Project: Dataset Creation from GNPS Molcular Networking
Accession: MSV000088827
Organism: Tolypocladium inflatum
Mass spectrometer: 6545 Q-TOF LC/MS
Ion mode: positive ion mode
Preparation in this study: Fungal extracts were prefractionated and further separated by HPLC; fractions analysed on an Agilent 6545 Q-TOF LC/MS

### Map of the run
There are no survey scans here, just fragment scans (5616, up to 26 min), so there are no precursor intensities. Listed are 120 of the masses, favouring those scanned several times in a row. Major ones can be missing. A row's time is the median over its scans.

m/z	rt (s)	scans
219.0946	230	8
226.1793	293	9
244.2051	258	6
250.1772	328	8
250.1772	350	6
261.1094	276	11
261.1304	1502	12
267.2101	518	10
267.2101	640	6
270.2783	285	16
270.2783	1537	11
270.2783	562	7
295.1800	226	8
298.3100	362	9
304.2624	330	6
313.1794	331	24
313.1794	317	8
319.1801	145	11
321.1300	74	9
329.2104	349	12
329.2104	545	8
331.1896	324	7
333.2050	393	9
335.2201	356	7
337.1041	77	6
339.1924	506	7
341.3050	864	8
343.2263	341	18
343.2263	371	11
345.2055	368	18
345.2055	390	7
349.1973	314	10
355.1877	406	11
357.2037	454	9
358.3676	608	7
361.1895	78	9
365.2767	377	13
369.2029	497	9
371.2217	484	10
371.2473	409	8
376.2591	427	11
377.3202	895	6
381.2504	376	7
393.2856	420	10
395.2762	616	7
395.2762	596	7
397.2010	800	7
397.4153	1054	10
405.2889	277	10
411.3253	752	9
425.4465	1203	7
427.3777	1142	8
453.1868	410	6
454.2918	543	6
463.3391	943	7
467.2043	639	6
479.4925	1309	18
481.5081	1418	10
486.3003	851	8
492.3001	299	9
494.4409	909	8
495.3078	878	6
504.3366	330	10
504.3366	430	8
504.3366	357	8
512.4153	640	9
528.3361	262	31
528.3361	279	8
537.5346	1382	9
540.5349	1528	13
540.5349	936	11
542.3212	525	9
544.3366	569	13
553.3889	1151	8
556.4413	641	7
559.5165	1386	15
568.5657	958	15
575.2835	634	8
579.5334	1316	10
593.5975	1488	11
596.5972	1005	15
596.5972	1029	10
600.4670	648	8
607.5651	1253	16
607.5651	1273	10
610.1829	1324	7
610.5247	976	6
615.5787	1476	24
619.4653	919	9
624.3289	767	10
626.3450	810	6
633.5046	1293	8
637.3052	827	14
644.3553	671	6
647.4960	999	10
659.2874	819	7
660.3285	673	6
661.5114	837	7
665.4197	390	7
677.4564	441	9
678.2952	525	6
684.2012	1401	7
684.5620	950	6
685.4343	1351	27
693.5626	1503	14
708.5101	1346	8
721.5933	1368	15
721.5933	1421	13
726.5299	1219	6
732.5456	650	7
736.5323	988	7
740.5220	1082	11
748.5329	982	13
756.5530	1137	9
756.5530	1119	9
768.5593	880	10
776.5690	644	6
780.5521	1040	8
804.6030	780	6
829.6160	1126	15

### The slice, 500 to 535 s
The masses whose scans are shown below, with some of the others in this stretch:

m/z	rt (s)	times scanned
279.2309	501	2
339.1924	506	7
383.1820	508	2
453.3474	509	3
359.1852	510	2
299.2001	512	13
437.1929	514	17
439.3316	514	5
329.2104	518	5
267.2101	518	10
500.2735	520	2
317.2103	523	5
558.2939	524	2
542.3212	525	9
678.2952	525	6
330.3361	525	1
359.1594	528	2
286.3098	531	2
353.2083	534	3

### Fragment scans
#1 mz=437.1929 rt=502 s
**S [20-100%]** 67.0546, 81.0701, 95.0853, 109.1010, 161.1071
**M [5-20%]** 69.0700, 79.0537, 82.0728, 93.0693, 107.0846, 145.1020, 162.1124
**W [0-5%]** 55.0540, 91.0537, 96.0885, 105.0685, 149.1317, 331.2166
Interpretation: Ion formula probably C24H30NaO6+. This scan alone may not settle the call. Estimated probability 0.69.
Peak assignments: 67.0546 C5H7+; 69.0700 C5H9+; 79.0537 C6H7+; 81.0701 C6H9+; 91.0537 C7H7+; 93.0693 C7H9+; 95.0853 C7H11+; 107.0846 C8H11+; 109.1010 C8H13+; 145.1020 C11H13+; 149.1317 C11H17+
Possible structures for C24H30O6 [M+Na]+ (probability): Eplerenone, COC(=O)C1CC2=CC(=O)CCC2(C)C23OC2CC2(C)C(CCC24CCC(=O)O4)C13: 0.28; none of these: 0.72

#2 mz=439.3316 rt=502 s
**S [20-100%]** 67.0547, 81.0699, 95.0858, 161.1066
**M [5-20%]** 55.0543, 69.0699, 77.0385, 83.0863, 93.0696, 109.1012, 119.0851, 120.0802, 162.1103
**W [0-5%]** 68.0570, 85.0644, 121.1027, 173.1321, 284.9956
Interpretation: Ion formula probably C28H43N2O2+. Estimated probability 0.54.
Peak assignments: 55.0543 C4H7+; 67.0547 C5H7+; 69.0699 C5H9+; 77.0385 C6H5+; 81.0699 C6H9+; 83.0863 C6H11+; 93.0696 C7H9+; 95.0858 C7H11+; 109.1012 C8H13+; 119.0851 C9H11+; 120.0802 C8H10N+; 161.1066 C10H13N2+

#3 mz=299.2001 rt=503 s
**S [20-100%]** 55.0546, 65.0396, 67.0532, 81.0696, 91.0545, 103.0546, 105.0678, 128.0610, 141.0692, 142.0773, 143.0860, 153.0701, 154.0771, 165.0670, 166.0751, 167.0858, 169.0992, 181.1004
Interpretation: Composition C20H27O2+; not identified further. Estimated probability 1.00.
Peak assignments: 55.0546 C4H7+; 67.0532 C5H7+; 81.0696 C6H9+; 91.0545 C7H7+; 103.0546 C8H7+; 128.0610 C10H8+•; 141.0692 C11H9+; 142.0773 C11H10+•; 143.0860 C11H11+; 153.0701 C12H9+; 154.0771 C12H10+•; 167.0858 C13H11+; 181.1004 C14H13+

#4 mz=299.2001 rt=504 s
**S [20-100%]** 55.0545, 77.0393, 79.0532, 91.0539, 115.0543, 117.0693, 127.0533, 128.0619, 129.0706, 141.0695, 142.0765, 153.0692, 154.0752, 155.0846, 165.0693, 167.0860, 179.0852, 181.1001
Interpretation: Composition C20H27O2+; not identified further. Estimated probability 1.00.
Peak assignments: 55.0545 C4H7+; 77.0393 C6H5+; 79.0532 C6H7+; 91.0539 C7H7+; 115.0543 C9H7+; 117.0693 C9H9+; 127.0533 C10H7+; 128.0619 C10H8+•; 129.0706 C10H9+; 141.0695 C11H9+; 153.0692 C12H9+; 155.0846 C12H11+; 167.0860 C13H11+; 181.1001 C14H13+

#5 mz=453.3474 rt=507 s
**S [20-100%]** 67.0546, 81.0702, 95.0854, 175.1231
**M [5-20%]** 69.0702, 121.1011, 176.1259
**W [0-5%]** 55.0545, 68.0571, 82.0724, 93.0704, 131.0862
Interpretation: Ion formula probably C29H45N2O2+. This scan alone may not settle the call. Estimated probability 0.80.
Peak assignments: 67.0546 C5H7+; 69.0702 C5H9+; 81.0702 C6H9+; 93.0704 C7H9+; 95.0854 C7H11+; 121.1011 C9H13+; 131.0862 C10H11+; 175.1231 C11H15N2+

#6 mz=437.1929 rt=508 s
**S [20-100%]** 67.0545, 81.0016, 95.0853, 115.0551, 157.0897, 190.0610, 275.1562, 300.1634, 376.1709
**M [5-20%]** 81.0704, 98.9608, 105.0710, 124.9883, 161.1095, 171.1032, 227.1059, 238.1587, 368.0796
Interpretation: Ion formula probably C24H30NaO6+. This scan alone may not settle the call.

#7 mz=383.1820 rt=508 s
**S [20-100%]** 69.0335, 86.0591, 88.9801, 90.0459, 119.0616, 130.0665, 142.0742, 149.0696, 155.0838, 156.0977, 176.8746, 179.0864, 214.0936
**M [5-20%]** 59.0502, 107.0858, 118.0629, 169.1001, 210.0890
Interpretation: Low-mass fragments fit 107.0858 C8H11+, 69.0335 C4H5O+.

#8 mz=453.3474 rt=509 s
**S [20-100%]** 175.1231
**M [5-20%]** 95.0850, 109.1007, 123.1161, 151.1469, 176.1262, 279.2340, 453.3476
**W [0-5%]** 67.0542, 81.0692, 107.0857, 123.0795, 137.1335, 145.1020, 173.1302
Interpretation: Ion formula probably C29H45N2O2+. Estimated probability 0.82.
Peak assignments: 67.0542 C5H7+; 81.0692 C6H9+; 95.0850 C7H11+; 107.0857 C8H11+; 109.1007 C8H13+; 123.1161 C9H15+; 151.1469 C11H19+; 175.1231 C11H15N2+; 453.3476 precursor

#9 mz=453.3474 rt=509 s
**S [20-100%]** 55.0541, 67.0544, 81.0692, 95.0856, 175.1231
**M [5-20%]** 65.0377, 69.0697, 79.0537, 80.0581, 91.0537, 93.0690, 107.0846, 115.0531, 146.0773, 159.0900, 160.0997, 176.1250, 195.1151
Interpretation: Ion formula probably C29H45N2O2+. This scan alone may not settle the call. Estimated probability 0.80.
Peak assignments: 55.0541 C4H7+; 65.0377 C5H5+; 67.0544 C5H7+; 69.0697 C5H9+; 79.0537 C6H7+; 81.0692 C6H9+; 91.0537 C7H7+; 93.0690 C7H9+; 95.0856 C7H11+; 107.0846 C8H11+; 115.0531 C9H7+; 160.0997 C10H12N2+•; 175.1231 C11H15N2+

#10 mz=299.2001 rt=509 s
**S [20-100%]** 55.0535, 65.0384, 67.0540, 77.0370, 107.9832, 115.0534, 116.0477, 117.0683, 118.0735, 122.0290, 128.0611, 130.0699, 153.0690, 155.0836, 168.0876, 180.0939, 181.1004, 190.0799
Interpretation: Ion formula probably C20H27O2+. Much of the strong signal is not assigned to this ion.

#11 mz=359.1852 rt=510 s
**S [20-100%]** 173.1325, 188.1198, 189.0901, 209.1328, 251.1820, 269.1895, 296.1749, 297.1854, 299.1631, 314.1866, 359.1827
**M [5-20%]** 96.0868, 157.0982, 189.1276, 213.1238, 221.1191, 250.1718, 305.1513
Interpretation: Ion formula probably C21H27O5+. Estimated probability 0.57.
Peak assignments: 173.1325 C13H17+; 188.1198 C13H16O+•; 189.0901 C12H13O2+; 189.1276 C13H17O+; 209.1328 C16H17+; 250.1718 C19H22+•; 269.1895 C19H25O+ (loss of C2H2O4); 297.1854 C20H25O2+ (loss of CH2O3); 299.1631 C19H23O3+ (loss of C2H4O2); 314.1866 C20H26O3+•; 359.1827 precursor

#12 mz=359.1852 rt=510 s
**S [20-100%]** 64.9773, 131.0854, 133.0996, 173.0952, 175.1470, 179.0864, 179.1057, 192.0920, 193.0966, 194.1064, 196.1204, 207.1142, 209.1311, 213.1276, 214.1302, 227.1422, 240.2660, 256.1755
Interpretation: Ion formula probably C21H27O5+.

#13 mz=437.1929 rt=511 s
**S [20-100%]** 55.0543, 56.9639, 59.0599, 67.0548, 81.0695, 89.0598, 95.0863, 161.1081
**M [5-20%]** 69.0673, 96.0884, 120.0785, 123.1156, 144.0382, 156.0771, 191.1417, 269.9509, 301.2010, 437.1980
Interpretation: Ion formula probably C24H30NaO6+. This scan alone may not settle the call. Estimated probability 0.70.
Peak assignments: 55.0543 C4H7+; 67.0548 C5H7+; 81.0695 C6H9+; 95.0863 C7H11+; 437.1980 precursor
Possible structures for C24H30O6 [M+Na]+ (probability): Eplerenone, COC(=O)C1CC2=CC(=O)CCC2(C)C23OC2CC2(C)C(CCC24CCC(=O)O4)C13: 0.28; none of these: 0.72

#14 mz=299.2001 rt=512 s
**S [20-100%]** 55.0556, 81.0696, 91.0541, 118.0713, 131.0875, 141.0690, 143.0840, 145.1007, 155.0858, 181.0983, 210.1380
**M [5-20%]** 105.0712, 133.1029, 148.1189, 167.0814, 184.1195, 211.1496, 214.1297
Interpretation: Composition C20H27O2+; not identified further.

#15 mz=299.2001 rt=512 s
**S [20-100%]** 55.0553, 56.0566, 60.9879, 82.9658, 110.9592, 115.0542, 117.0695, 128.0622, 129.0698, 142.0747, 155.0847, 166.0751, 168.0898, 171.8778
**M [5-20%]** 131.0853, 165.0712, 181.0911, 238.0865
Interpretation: Composition C20H27O2+; not identified further. Much of the strong signal is not assigned to this ion.

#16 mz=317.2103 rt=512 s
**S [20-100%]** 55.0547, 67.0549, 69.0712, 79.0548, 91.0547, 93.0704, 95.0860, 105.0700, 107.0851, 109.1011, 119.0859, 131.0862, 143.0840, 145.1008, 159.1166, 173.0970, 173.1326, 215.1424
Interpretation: Likely formula C20H28O3 ([M+H]+, ion C20H29O3+). Estimated probability 0.91.
Peak assignments: 55.0547 C4H7+; 67.0549 C5H7+; 79.0548 C6H7+; 91.0547 C7H7+; 93.0704 C7H9+; 95.0860 C7H11+; 105.0700 C8H9+; 107.0851 C8H11+; 109.1011 C8H13+; 119.0859 C9H11+; 131.0862 C10H11+; 145.1008 C11H13+; 159.1166 C12H15+; 173.1326 C13H17+; 215.1424 C15H19O+
Possible structures for C20H28O3 [M+H]+ (probability): CC(C)c1ccc2c(c1)C(O)CC1C(C)(C(=O)O)CCCC21C: 0.14; C=CC1(C)CC2CCC3C(C)(C(=O)O)CCCC3(C)C2=CC1=O: 0.07; CC1=CC(=O)OC1CC1(C)C(C)CCC2(C)C(C=O)=CCCC21: 0.06; Hardwickic acid, CC1CCC2(C)C(C(=O)O)=CCCC2C1(C)CCc1ccoc1: 0.05; CC1CCC2(C)C(C=O)=CCCC2C1(C)CCC1=CC(=O)OC1: 0.04; none of these: 0.64

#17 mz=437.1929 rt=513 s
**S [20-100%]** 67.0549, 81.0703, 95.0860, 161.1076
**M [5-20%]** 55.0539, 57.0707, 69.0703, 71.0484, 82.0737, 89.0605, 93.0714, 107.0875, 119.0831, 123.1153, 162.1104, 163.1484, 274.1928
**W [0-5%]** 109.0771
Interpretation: Ion formula probably C24H30NaO6+. This scan alone may not settle the call. Estimated probability 0.70.
Peak assignments: 55.0539 C4H7+; 57.0707 C4H9+; 67.0549 C5H7+; 69.0703 C5H9+; 71.0484 C4H7O+; 81.0703 C6H9+; 95.0860 C7H11+; 163.1484 C12H19+
Possible structures for C24H30O6 [M+Na]+ (probability): Eplerenone, COC(=O)C1CC2=CC(=O)CCC2(C)C23OC2CC2(C)C(CCC24CCC(=O)O4)C13: 0.28; none of these: 0.72

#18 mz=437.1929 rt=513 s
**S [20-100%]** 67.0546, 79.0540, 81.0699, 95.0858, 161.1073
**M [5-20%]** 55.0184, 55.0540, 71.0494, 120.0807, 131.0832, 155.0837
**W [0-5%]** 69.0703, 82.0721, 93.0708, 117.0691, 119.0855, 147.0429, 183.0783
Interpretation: Low-mass fragments fit 161.1073 C10H13N2+, 120.0807 C8H10N+, 95.0858 C7H11+, 81.0699 C6H9+, 79.0540 C6H7+, 71.0494 C4H7O+, 55.0540 C4H7+.

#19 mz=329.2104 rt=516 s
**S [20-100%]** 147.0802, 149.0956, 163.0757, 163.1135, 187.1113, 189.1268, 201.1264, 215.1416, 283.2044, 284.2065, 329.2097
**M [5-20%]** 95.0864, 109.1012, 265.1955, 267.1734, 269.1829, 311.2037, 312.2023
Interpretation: Likely formula C21H28O3 ([M+H]+, ion C21H29O3+). Estimated probability 0.78.
Peak assignments: 109.1012 C8H13+; 147.0802 C10H11O+; 149.0956 C10H13O+; 163.0757 C10H11O2+; 187.1113 C13H15O+; 189.1268 C13H17O+; 201.1264 C14H17O+; 265.1955 C20H25+ (loss of CH2O2 + H2O); 267.1734 C19H23O+ (loss of C2H6O2); 283.2044 C20H27O+ (loss of CH2O2); 329.2097 precursor
Possible structures for C21H28O3 [M+H]+ (probability): COc1c(C(C)C)ccc2c1CCC1C(C)=C(C(=O)O)CCC21C: 0.29; Triptohairic acid, COc1cc2c(cc1C(C)C)CCC1C(C)=C(C(=O)O)CCC21C: 0.12; none of these: 0.59

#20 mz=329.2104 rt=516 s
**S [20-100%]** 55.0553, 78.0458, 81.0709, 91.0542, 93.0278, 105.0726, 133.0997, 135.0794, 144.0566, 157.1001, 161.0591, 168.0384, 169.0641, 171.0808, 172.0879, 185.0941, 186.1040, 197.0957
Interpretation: Composition C21H29O3+; not identified further. Estimated probability 0.97.
Peak assignments: 78.0458 C6H6+•; 91.0542 C7H7+; 135.0794 C9H11O+; 144.0566 C10H8O+•; 157.1001 C12H13+; 161.0591 C10H9O2+; 169.0641 C12H9O+; 171.0808 C12H11O+; 172.0879 C12H12O+•; 186.1040 C13H14O+•; 197.0957 C14H13O+

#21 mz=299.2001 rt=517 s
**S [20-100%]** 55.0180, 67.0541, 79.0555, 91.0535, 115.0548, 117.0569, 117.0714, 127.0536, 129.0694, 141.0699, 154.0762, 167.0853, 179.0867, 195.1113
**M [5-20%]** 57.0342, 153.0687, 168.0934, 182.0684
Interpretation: Composition C20H27O2+; not identified further. Estimated probability 0.94.
Peak assignments: 55.0180 C3H3O+; 57.0342 C3H5O+; 67.0541 C5H7+; 91.0535 C7H7+; 115.0548 C9H7+; 127.0536 C10H7+; 129.0694 C10H9+; 141.0699 C11H9+; 153.0687 C12H9+; 167.0853 C13H11+; 168.0934 C13H12+•
Possible structures (probability): 15-deoxy-PGJ2, CCCCCC=CC=C1C(=O)C=CC1CC=CCCCC(=O)O as [M+H-H2O]+: 0.17; Norethynodrel, C#CC1(O)CCC2C3CCC4=C(CCC(=O)C4)C3CCC21C as [M+H]+: 0.09; C#CC1CC2C3CCC4=C(CCC(=O)C4)C3CCC2(C)C1O as [M+H]+: 0.03; none of these: 0.71

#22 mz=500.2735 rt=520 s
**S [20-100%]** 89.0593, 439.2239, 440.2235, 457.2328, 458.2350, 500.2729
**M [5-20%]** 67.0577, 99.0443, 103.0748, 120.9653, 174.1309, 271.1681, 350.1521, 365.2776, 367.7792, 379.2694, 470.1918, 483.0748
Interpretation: Probably LPE 18:2, C23H44NO7P, as [M+Na]+.

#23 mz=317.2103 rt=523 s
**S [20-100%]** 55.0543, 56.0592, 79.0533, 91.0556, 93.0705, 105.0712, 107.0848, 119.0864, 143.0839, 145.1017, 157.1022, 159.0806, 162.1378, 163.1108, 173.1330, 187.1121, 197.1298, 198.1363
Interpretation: Composition C20H29O3+; not identified further. Estimated probability 0.98.
Peak assignments: 55.0543 C4H7+; 79.0533 C6H7+; 93.0705 C7H9+; 107.0848 C8H11+; 145.1017 C11H13+; 159.0806 C11H11O+; 163.1108 C11H15O+; 173.1330 C13H17+; 187.1121 C13H15O+

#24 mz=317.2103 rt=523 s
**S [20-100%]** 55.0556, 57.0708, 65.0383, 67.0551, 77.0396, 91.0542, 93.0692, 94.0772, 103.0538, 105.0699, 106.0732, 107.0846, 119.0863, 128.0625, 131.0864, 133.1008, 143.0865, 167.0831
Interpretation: Composition C20H29O3+; not identified further. Estimated probability 1.00.
Peak assignments: 57.0708 C4H9+; 65.0383 C5H5+; 91.0542 C7H7+; 93.0692 C7H9+; 103.0538 C8H7+; 105.0699 C8H9+; 107.0846 C8H11+; 119.0863 C9H11+; 128.0625 C10H8+•; 133.1008 C10H13+

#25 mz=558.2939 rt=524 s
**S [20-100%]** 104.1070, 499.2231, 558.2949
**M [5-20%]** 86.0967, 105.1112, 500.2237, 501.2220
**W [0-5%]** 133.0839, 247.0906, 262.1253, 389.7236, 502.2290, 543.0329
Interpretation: Ion formula probably C26H50KNO7P+. This scan alone may not settle the call. Estimated probability 0.68.
Peak assignments: 86.0967 C5H12N+; 104.1070 C5H14NO+; 558.2949 precursor

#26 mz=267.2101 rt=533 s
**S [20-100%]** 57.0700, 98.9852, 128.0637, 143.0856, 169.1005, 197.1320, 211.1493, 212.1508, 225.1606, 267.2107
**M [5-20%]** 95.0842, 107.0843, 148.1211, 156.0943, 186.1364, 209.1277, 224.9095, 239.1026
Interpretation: Ion formula probably C20H27+.

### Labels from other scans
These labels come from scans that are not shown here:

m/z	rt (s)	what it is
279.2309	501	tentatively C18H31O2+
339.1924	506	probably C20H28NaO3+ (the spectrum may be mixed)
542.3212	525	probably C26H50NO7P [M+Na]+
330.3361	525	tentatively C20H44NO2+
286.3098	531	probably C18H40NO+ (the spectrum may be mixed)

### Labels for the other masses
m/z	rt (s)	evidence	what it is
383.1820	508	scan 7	unlabelled
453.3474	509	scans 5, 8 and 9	tentatively C29H45N2O2+
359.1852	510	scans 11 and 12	tentatively C21H27O5+
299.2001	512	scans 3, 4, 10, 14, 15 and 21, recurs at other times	C20H27O2+ (perhaps background, or a peak's tail)
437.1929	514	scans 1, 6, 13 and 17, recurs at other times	tentatively C24H30NaO6+ (perhaps background, or a peak's tail)
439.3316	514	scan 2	tentatively C28H43N2O2+
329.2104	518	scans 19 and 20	probably C21H28O3 [M+H]+
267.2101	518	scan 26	tentatively C20H27+
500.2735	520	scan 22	likely LPE 18:2, C23H44NO7P [M+Na]+
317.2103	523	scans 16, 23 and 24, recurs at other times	probably C20H28O3 [M+H]+ (perhaps background, or a peak's tail)
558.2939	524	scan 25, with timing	probably [M+K]+ of the molecule that gives 542.3212 (C26H50NO7P)
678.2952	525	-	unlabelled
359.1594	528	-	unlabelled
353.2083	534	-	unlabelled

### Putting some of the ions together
- At 525 s, 2 masses probably come from one molecule, C26H50NO7P: 542.3212 [M+Na]+ and 558.2939 [M+K]+.